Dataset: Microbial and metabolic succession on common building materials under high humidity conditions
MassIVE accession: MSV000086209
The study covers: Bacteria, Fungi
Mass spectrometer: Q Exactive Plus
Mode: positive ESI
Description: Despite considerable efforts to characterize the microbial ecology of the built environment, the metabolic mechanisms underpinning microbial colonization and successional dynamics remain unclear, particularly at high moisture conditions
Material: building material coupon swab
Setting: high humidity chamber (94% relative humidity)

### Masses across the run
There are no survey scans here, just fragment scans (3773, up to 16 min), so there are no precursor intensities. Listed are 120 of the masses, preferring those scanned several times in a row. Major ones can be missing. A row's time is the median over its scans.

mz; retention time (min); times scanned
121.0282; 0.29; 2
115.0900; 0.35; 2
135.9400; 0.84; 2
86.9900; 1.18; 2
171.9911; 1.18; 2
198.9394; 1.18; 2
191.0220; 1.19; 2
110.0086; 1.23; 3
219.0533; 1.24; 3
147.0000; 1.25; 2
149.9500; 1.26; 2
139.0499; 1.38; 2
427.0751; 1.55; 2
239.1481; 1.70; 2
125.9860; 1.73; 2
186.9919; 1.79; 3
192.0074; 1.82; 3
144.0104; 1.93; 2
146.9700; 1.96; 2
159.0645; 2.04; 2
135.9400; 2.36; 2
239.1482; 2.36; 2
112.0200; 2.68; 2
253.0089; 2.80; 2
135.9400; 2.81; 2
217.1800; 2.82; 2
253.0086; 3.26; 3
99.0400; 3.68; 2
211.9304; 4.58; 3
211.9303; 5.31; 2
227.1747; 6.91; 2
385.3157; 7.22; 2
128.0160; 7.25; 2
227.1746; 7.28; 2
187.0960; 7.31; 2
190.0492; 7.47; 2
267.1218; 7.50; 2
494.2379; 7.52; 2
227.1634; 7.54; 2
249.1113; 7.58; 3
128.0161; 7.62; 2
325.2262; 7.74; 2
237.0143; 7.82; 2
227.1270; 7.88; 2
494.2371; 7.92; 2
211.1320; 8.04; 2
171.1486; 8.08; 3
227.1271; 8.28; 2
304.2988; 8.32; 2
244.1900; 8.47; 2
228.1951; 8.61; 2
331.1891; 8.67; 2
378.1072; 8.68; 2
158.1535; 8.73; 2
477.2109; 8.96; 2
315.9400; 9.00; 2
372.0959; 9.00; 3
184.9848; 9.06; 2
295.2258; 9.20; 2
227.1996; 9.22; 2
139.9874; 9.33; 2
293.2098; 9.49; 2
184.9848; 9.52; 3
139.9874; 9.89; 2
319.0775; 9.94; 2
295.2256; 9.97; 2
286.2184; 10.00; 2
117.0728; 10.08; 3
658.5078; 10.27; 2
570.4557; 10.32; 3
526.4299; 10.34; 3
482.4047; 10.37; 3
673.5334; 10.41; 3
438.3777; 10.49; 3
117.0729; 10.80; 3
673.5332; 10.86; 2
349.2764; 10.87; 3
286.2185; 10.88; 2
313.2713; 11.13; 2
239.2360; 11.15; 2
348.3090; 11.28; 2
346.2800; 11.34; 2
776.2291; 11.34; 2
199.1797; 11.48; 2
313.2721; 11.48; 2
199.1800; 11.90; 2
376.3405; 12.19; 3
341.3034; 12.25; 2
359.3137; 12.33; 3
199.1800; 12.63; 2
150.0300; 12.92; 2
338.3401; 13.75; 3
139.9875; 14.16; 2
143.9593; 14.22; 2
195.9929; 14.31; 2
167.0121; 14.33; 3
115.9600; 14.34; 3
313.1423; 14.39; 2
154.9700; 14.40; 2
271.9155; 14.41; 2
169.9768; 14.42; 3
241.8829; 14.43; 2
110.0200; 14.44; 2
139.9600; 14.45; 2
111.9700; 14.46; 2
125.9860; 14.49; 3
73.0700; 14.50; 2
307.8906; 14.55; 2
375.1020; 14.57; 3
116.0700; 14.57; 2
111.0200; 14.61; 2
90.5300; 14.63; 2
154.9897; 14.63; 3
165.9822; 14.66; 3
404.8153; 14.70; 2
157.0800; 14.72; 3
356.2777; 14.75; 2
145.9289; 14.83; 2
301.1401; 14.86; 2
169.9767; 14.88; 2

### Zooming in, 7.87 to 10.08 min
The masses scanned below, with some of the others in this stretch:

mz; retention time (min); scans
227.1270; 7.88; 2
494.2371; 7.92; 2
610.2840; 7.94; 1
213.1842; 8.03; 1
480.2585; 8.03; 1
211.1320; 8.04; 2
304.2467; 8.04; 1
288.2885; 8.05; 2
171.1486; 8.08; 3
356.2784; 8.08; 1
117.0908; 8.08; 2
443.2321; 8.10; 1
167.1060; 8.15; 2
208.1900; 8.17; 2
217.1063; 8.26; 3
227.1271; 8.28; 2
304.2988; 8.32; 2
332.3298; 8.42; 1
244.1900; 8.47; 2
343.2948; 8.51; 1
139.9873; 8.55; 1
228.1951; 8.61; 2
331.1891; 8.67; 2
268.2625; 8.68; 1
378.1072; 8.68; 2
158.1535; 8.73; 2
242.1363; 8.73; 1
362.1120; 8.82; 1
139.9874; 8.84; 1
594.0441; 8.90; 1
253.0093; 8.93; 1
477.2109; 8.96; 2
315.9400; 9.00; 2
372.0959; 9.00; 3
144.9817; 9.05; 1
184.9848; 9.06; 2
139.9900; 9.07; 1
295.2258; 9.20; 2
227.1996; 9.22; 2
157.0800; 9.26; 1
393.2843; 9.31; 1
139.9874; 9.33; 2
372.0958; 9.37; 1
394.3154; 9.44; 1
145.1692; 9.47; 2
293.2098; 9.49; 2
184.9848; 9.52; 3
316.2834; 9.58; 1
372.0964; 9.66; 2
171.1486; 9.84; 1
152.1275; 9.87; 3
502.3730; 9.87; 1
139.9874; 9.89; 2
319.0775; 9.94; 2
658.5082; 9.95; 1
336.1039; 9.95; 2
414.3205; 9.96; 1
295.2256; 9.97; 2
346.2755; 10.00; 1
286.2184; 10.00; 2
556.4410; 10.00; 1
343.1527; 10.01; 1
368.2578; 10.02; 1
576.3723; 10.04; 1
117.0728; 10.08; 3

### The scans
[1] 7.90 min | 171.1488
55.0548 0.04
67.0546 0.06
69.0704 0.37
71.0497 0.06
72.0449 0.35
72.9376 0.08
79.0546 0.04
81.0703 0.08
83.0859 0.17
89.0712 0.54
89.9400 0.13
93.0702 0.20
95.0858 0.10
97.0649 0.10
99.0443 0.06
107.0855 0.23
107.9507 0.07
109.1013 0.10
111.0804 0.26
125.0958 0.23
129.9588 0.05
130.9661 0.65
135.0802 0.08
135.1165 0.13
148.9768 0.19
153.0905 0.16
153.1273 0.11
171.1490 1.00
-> The ion is C9H19N2O+. Confidence 0.96.
Assigned peaks:
- m/z 55.0548 C4H7+
- m/z 67.0546 C5H7+
- m/z 69.0704 C5H9+
- m/z 71.0497 C4H7O+
- m/z 72.0449 C3H6NO+ (C6H13N lost)
- m/z 79.0546 C6H7+
- m/z 81.0703 C6H9+ (C3H10N2O lost)
- m/z 83.0859 C6H11+ (C3H8N2O lost)
- m/z 89.0712 C3H9N2O+ (C6H10 lost)
- m/z 93.0702 C7H9+
- m/z 95.0858 C7H11+ (C2H8N2O lost)
- m/z 97.0649 C6H9O+ (C3H10N2 lost)
- m/z 107.0855 C8H11+
- m/z 109.1013 C8H13+ (CH6N2O lost)
- m/z 111.0804 C7H11O+ (C2H8N2 lost)
- m/z 125.0958 C8H13O+ (CH6N2 lost)
- m/z 171.1490 C9H19N2O+ precursor

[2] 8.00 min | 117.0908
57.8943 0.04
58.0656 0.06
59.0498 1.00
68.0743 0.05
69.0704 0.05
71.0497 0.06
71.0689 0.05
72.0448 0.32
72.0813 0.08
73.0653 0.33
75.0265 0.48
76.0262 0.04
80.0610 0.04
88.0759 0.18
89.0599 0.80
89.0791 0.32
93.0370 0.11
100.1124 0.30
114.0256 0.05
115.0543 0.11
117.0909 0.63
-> Ion formula probably C6H13O2+. Possibly formed in the source. Confidence 0.76.
Assigned peaks:
- m/z 59.0498 C3H7O+ (C3H6O lost)
- m/z 69.0704 C5H9+ (CH4O2 lost)
- m/z 71.0497 C4H7O+ (C2H6O lost)
- m/z 73.0653 C4H9O+ (C2H4O lost)
- m/z 89.0599 C4H9O2+ (C2H4 lost)
- m/z 117.0909 C6H13O2+ precursor

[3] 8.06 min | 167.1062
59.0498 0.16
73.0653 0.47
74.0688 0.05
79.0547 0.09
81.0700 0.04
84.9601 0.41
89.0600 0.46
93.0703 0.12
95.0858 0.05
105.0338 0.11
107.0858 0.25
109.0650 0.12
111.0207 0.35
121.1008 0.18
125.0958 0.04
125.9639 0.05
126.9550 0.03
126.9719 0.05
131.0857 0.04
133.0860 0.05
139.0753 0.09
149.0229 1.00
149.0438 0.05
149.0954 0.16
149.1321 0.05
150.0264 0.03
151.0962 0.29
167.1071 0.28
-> Ion C10H15O2+, likely [M+H]+ of C10H14O2; structure open.

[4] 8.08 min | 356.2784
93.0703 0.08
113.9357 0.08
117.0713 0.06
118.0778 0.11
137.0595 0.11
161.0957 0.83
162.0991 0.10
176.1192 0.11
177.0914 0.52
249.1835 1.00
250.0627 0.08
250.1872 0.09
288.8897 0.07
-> Ion formula probably C20H38NO4+. Confidence 0.78.
Assigned peaks:
- m/z 93.0703 C7H9+
- m/z 118.0778 C9H10+•
- m/z 137.0595 C8H9O2+
- m/z 161.0957 C11H13O+
- m/z 176.1192 C12H16O+•
- m/z 177.0914 C11H13O2+

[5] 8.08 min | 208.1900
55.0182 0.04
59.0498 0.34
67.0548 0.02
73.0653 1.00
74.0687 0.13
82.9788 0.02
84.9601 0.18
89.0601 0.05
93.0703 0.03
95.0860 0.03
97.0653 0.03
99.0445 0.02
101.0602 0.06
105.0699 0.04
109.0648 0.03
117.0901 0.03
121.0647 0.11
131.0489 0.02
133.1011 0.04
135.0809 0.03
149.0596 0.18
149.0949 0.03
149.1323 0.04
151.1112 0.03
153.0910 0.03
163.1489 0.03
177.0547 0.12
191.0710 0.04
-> Ion formula probably C10H26NO3+. Confidence 0.68.
Assigned peaks:
- m/z 59.0498 C3H7O+
- m/z 73.0653 C4H9O+
- m/z 89.0601 C4H9O2+
- m/z 101.0602 C5H9O2+

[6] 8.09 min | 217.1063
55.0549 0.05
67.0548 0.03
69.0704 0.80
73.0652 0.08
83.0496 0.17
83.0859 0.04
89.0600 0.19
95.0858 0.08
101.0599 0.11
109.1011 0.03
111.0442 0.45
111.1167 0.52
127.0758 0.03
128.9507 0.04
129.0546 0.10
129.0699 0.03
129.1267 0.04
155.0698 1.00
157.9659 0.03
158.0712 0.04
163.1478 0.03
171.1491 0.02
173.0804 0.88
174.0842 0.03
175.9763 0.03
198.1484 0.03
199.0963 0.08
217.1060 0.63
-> Ion C10H17O5+, likely [M+H]+ of C10H16O5; structure open. Confidence 0.86.
Assigned peaks:
- m/z 55.0549 C4H7+
- m/z 69.0704 C5H9+
- m/z 73.0652 C4H9O+
- m/z 83.0496 C5H7O+
- m/z 89.0600 C4H9O2+
- m/z 95.0858 C7H11+
- m/z 101.0599 C5H9O2+
- m/z 111.0442 C6H7O2+
- m/z 111.1167 C8H15+
- m/z 129.0546 C6H9O3+ (C4H8O2 lost)
- m/z 155.0698 C8H11O3+ (C2H6O2 lost)
- m/z 173.0804 C8H13O4+ (C2H4O lost)
- m/z 199.0963 C10H15O4+ (H2O lost)
- m/z 217.1060 C10H17O5+ precursor

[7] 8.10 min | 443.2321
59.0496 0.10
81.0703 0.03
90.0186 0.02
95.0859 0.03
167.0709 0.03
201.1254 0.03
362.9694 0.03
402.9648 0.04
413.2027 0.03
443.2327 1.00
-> Ion formula probably C28H31N2O3+. A better scan would help confirm this. Confidence 0.71.
Assigned peaks:
- m/z 59.0496 C3H7O+
- m/z 81.0703 C6H9+
- m/z 90.0186 C2H4NO3+
- m/z 95.0859 C7H11+
- m/z 167.0709 C9H11O3+
- m/z 443.2327 C28H31N2O3+ precursor

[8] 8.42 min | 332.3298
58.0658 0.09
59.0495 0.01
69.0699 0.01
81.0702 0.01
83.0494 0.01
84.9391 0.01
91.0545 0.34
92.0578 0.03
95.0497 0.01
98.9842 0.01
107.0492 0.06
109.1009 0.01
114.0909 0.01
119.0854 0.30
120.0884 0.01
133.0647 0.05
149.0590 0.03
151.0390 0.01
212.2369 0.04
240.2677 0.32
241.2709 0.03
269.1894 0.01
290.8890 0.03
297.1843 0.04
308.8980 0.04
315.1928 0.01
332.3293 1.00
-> The ion is C23H42N+. Confidence 1.00.
Assigned peaks:
- m/z 58.0658 C3H8N+
- m/z 91.0545 C7H7+
- m/z 119.0854 C9H11+
- m/z 212.2369 C14H30N+
- m/z 240.2677 C16H34N+ (C7H8 lost)
- m/z 332.3293 C23H42N+ precursor

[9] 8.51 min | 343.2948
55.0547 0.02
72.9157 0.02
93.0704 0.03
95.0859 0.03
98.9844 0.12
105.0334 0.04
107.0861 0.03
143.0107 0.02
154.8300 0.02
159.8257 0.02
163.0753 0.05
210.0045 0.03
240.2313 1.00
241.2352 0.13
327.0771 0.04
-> The ion is C19H39N2O3+. Confidence 1.00. Class: Carboxylic acids and derivatives.
Assigned peaks:
- m/z 163.0753 C10H11O2+
- m/z 240.2313 C15H30NO+

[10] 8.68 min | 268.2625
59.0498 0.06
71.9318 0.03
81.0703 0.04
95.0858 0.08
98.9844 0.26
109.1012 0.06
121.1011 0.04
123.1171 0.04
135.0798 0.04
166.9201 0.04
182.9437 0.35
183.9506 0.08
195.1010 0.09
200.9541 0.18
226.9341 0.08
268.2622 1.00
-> Low-mass fragments fit 123.1171 C9H15+, 109.1012 C8H13+, 95.0858 C7H11+, 81.0703 C6H9+, 59.0498 C3H7O+. No confident formula. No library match.

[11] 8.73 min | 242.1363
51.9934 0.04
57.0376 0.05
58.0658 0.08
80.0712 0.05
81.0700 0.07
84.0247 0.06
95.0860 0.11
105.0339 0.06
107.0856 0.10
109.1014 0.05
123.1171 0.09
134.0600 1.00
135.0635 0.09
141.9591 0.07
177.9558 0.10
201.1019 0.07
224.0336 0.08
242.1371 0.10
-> Low-mass fragments fit 58.0658 C3H8N+. Formula candidates: C12H20NO4+, score 0.09. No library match.

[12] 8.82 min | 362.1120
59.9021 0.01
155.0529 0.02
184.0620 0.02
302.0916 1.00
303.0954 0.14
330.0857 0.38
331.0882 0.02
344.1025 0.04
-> Ion C20H16N3O4+, likely [M+H]+ of C20H15N3O4; structure open. Confidence 0.96.
Assigned peaks:
- m/z 302.0916 C18H12N3O2+ (C2H4O2 lost)
- m/z 330.0857 C19H12N3O3+ (CH4O lost)
- m/z 344.1025 C20H14N3O3+ (H2O lost)
Structure candidates for C20H15N3O4 [M+H]+, most likely first:
- COC(=O)Cc1ccccc1Oc1cc(Oc2ccccc2C#N)ncn1 (48%)
- not listed (52%)

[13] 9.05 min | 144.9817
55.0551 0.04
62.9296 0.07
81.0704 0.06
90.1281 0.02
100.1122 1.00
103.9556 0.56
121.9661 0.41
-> No confident formula. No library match.

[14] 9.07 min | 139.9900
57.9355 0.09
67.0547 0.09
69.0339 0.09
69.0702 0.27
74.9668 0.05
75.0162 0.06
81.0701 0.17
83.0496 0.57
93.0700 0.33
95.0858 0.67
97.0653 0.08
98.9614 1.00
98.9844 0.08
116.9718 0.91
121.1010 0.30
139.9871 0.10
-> No confident formula. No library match.

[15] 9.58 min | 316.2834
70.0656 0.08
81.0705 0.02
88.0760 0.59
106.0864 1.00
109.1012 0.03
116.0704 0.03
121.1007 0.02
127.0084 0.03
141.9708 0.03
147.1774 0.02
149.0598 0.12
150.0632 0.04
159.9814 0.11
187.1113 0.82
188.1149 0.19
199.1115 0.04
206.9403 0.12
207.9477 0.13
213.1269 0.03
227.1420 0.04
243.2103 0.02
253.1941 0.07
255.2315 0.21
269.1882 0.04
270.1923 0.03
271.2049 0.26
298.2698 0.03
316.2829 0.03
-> Ion C18H38NO3+, likely [M+H]+ of C18H37NO3; structure open. Confidence 0.98.
Assigned peaks:
- m/z 70.0656 C4H8N+
- m/z 88.0760 C4H10NO+
- m/z 106.0864 C4H12NO2+
- m/z 255.2315 C16H31O2+ (C2H7NO lost)
- m/z 316.2829 C18H38NO3+ precursor
Structure candidates for C18H37NO3 [M+H]+, most likely first:
- N,N-bis(2-hydroxyethyl)tetradecanamide, CCCCCCCCCCCCCC(=O)N(CCO)CCO (38%)
- not listed (62%)

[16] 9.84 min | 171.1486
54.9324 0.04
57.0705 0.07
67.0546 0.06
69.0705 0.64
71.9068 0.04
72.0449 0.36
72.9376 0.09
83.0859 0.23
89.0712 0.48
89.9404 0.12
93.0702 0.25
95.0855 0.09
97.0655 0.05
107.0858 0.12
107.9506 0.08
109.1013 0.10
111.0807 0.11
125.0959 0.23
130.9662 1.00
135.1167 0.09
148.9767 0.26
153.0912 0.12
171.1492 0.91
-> The ion is C9H19N2O+. Confidence 0.96.
Assigned peaks:
- m/z 57.0705 C4H9+
- m/z 67.0546 C5H7+
- m/z 69.0705 C5H9+
- m/z 72.0449 C3H6NO+ (C6H13N lost)
- m/z 83.0859 C6H11+ (C3H8N2O lost)
- m/z 89.0712 C3H9N2O+ (C6H10 lost)
- m/z 93.0702 C7H9+
- m/z 95.0855 C7H11+ (C2H8N2O lost)
- m/z 97.0655 C6H9O+ (C3H10N2 lost)
- m/z 107.0858 C8H11+
- m/z 109.1013 C8H13+ (CH6N2O lost)
- m/z 111.0807 C7H11O+ (C2H8N2 lost)
- m/z 125.0959 C8H13O+ (CH6N2 lost)
- m/z 171.1492 C9H19N2O+ precursor

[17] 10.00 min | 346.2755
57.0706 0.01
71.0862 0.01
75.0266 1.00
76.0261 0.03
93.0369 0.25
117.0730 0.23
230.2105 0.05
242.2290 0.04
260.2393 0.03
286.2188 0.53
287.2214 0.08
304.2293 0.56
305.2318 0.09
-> Neutral losses: C3H6 to 304.2293. Formula candidates: C19H40NO2S+, score 0.56. If right, neutral C19H39NO2S, [M+H]+. Under C19H40NO2S+: assigned product ions: 304.2293 C16H34NO2S+, 286.2188 C16H32NOS+, 230.2105 C13H28NO2+, 117.0730 C6H13S+, 93.0369 C3H9OS+, 75.0266 C3H7S+. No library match.

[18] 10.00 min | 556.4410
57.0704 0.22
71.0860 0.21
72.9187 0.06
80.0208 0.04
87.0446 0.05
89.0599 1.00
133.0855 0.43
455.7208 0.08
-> Tentatively Octaethylene glycol monododecyl ether, CCCCCCCCCCCCOCCOCCOCCOCCOCCOCCOCCOCCO or a related isomer (C28H58O9, [M+NH4]+). Confidence 0.69. Class: Organooxygen compounds.
Assigned peaks:
- m/z 57.0704 C4H9+
- m/z 71.0860 C5H11+
- m/z 87.0446 C4H7O2+
- m/z 89.0599 C4H9O2+
- m/z 133.0855 C6H13O3+

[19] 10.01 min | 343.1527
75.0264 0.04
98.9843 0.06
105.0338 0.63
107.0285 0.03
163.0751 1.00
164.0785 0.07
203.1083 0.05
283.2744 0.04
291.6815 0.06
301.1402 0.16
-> Tentatively Di(propylene glycol) dibenzoate, CC(COCC(C)OC(=O)c1ccccc1)OC(=O)c1ccccc1 or a related isomer (C20H22O5, [M+H]+). A better scan would help confirm this. Confidence 0.69.
Assigned peaks:
- m/z 105.0338 C7H5O+
- m/z 163.0751 C10H11O2+
Structure candidates for C20H22O5 [M+H]+, most likely first:
- Di(propylene glycol) dibenzoate, CC(COCC(C)OC(=O)c1ccccc1)OC(=O)c1ccccc1 (44%)
- 2-(2-benzoyloxypropoxy)propyl benzoate, CC(COC(=O)c1ccccc1)OCC(C)OC(=O)c1ccccc1 (17%)
- 3-(3-benzoyloxypropoxy)propyl benzoate, O=C(OCCCOCCCOC(=O)c1ccccc1)c1ccccc1 (8%)
- 2-(1-benzoyloxypropan-2-yloxy)propyl benzoate, CC(COC(=O)c1ccccc1)OC(C)COC(=O)c1ccccc1 (5%)
- 3-(2-benzoyloxypropoxy)propyl benzoate, CC(COCCCOC(=O)c1ccccc1)OC(=O)c1ccccc1 (3%)
- not listed (23%)

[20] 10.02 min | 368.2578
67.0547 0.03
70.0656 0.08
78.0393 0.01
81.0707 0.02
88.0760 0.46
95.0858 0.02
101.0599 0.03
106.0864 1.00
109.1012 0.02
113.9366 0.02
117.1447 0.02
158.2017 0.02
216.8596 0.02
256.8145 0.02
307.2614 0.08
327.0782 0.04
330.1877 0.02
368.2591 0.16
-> Ion formula probably C24H34NO2+. A better scan would help confirm this. Confidence 0.80.
Assigned peaks:
- m/z 70.0656 C4H8N+
- m/z 88.0760 C4H10NO+
- m/z 106.0864 C4H12NO2+
- m/z 368.2591 C24H34NO2+ precursor

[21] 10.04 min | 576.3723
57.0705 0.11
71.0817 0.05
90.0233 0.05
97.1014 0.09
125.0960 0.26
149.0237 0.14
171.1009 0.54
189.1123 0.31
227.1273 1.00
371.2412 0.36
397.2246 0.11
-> Ion formula probably C29H54NO10+.
Assigned peaks:
- m/z 57.0705 C4H9+
- m/z 97.1014 C7H13+
- m/z 125.0960 C8H13O+
- m/z 149.0237 C8H5O3+
- m/z 171.1009 C9H15O3+
- m/z 189.1123 C9H17O4+
- m/z 227.1273 C12H19O4+
- m/z 371.2412 C20H35O6+

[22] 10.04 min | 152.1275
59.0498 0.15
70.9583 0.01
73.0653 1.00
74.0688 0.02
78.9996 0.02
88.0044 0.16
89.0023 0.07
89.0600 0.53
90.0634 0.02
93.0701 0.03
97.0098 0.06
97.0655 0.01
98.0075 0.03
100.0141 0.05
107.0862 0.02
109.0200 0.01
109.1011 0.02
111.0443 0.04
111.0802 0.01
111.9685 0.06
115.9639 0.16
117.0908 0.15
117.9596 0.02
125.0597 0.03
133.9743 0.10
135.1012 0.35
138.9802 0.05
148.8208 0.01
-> [M+NH4]+ of C6H14O3; best candidate, uncertain: 2-(2-Ethoxyethoxy)ethanol, CCOCCOCCO. Confidence 0.65.
Assigned peaks:
- m/z 59.0498 C3H7O+
- m/z 73.0653 C4H9O+
- m/z 89.0600 C4H9O2+
- m/z 117.0908 C6H13O2+ (H2O + NH3 lost)
- m/z 135.1012 C6H15O3+ (NH3 lost)
Structure candidates for C6H14O3 [M+NH4]+, most likely first:
- 2-(2-Ethoxyethoxy)ethanol, CCOCCOCCO (65%)
- not listed (35%)

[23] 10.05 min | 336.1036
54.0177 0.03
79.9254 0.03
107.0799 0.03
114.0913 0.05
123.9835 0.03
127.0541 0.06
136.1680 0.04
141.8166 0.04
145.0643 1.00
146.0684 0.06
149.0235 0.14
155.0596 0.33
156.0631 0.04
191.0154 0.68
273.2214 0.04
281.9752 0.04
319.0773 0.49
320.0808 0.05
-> Ion formula probably C20H18NO2S+. This ion alone may not settle the call. Confidence 0.89.
Assigned peaks:
- m/z 127.0541 C10H7+
- m/z 145.0643 C10H9O+
- m/z 191.0154 C10H7O2S+
- m/z 319.0773 C20H15O2S+ (NH3 lost)

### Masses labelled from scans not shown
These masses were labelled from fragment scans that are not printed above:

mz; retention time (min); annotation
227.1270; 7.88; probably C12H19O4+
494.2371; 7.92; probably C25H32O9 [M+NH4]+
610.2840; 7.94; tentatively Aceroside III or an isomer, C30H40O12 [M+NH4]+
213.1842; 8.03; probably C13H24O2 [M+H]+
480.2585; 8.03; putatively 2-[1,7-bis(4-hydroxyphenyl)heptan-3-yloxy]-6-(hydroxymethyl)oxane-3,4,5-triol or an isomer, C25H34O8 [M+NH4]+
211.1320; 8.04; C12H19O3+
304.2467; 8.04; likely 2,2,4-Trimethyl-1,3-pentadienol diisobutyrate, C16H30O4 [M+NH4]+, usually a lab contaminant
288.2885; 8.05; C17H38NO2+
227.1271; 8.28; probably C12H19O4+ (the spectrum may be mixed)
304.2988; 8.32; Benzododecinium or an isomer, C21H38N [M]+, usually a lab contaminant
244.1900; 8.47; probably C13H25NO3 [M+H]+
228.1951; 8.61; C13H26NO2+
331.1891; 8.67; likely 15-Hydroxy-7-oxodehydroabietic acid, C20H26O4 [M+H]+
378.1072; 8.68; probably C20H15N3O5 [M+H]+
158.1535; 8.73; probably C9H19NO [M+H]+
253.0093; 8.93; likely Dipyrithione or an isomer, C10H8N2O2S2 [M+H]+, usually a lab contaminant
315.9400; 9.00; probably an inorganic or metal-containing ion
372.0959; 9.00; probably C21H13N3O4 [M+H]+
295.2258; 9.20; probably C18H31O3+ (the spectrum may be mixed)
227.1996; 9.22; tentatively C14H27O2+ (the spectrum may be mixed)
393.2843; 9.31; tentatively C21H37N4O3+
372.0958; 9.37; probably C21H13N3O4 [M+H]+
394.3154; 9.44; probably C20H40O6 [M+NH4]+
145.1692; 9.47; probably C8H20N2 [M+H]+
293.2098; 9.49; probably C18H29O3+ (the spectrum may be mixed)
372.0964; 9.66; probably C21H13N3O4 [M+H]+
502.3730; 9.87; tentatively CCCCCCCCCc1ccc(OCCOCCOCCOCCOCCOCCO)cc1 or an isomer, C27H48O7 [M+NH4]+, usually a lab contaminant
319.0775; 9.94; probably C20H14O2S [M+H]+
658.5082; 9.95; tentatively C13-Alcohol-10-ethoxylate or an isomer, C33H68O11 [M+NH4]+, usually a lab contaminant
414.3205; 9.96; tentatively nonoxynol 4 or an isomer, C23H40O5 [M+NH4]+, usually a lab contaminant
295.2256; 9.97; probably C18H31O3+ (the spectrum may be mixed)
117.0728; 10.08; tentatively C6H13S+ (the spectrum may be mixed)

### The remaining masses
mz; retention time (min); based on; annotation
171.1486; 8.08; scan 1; C9H19N2O+
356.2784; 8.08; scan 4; tentatively C20H38NO4+
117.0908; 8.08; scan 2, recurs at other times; tentatively C6H13O2+ (perhaps background, or a peak's tail)
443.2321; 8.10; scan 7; tentatively C28H31N2O3+
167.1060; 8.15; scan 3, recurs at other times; probably C10H14O2 [M+H]+ (perhaps background, or a peak's tail)
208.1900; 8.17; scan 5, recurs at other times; tentatively C10H26NO3+ (perhaps background, or a peak's tail)
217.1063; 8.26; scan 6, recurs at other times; probably C10H16O5 [M+H]+ (perhaps background, or a peak's tail)
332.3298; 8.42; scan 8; C23H42N+
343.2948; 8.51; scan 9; C19H39N2O3+
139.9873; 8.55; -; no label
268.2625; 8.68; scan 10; no label
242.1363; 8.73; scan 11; no label
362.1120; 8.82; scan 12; probably C20H15N3O4 [M+H]+
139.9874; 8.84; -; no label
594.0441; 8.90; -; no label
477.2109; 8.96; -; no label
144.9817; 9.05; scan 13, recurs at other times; no label (perhaps background, or a peak's tail)
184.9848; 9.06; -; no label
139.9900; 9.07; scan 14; no label
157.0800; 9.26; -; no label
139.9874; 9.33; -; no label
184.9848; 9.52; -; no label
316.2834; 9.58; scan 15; probably C18H37NO3 [M+H]+
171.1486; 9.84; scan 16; C9H19N2O+
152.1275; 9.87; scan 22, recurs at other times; tentatively 2-(2-Ethoxyethoxy)ethanol, C6H14O3 [M+NH4]+, usually a lab contaminant (perhaps background, or a peak's tail)
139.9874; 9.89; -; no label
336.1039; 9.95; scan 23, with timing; probably [M+NH4]+ of the molecule that gives 319.0775 (C20H14O2S)
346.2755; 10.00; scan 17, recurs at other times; no label (perhaps background, or a peak's tail)
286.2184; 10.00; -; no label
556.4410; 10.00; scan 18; tentatively Octaethylene glycol monododecyl ether or an isomer, C28H58O9 [M+NH4]+, usually a lab contaminant
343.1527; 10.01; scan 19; tentatively Di(propylene glycol) dibenzoate or an isomer, C20H22O5 [M+H]+, usually a lab contaminant
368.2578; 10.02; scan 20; tentatively C24H34NO2+
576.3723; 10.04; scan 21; tentatively C29H54NO10+

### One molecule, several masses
- At 9.94 min, 2 masses probably come from one molecule, C20H14O2S: 319.0775 [M+H]+ and 336.1039 [M+NH4]+.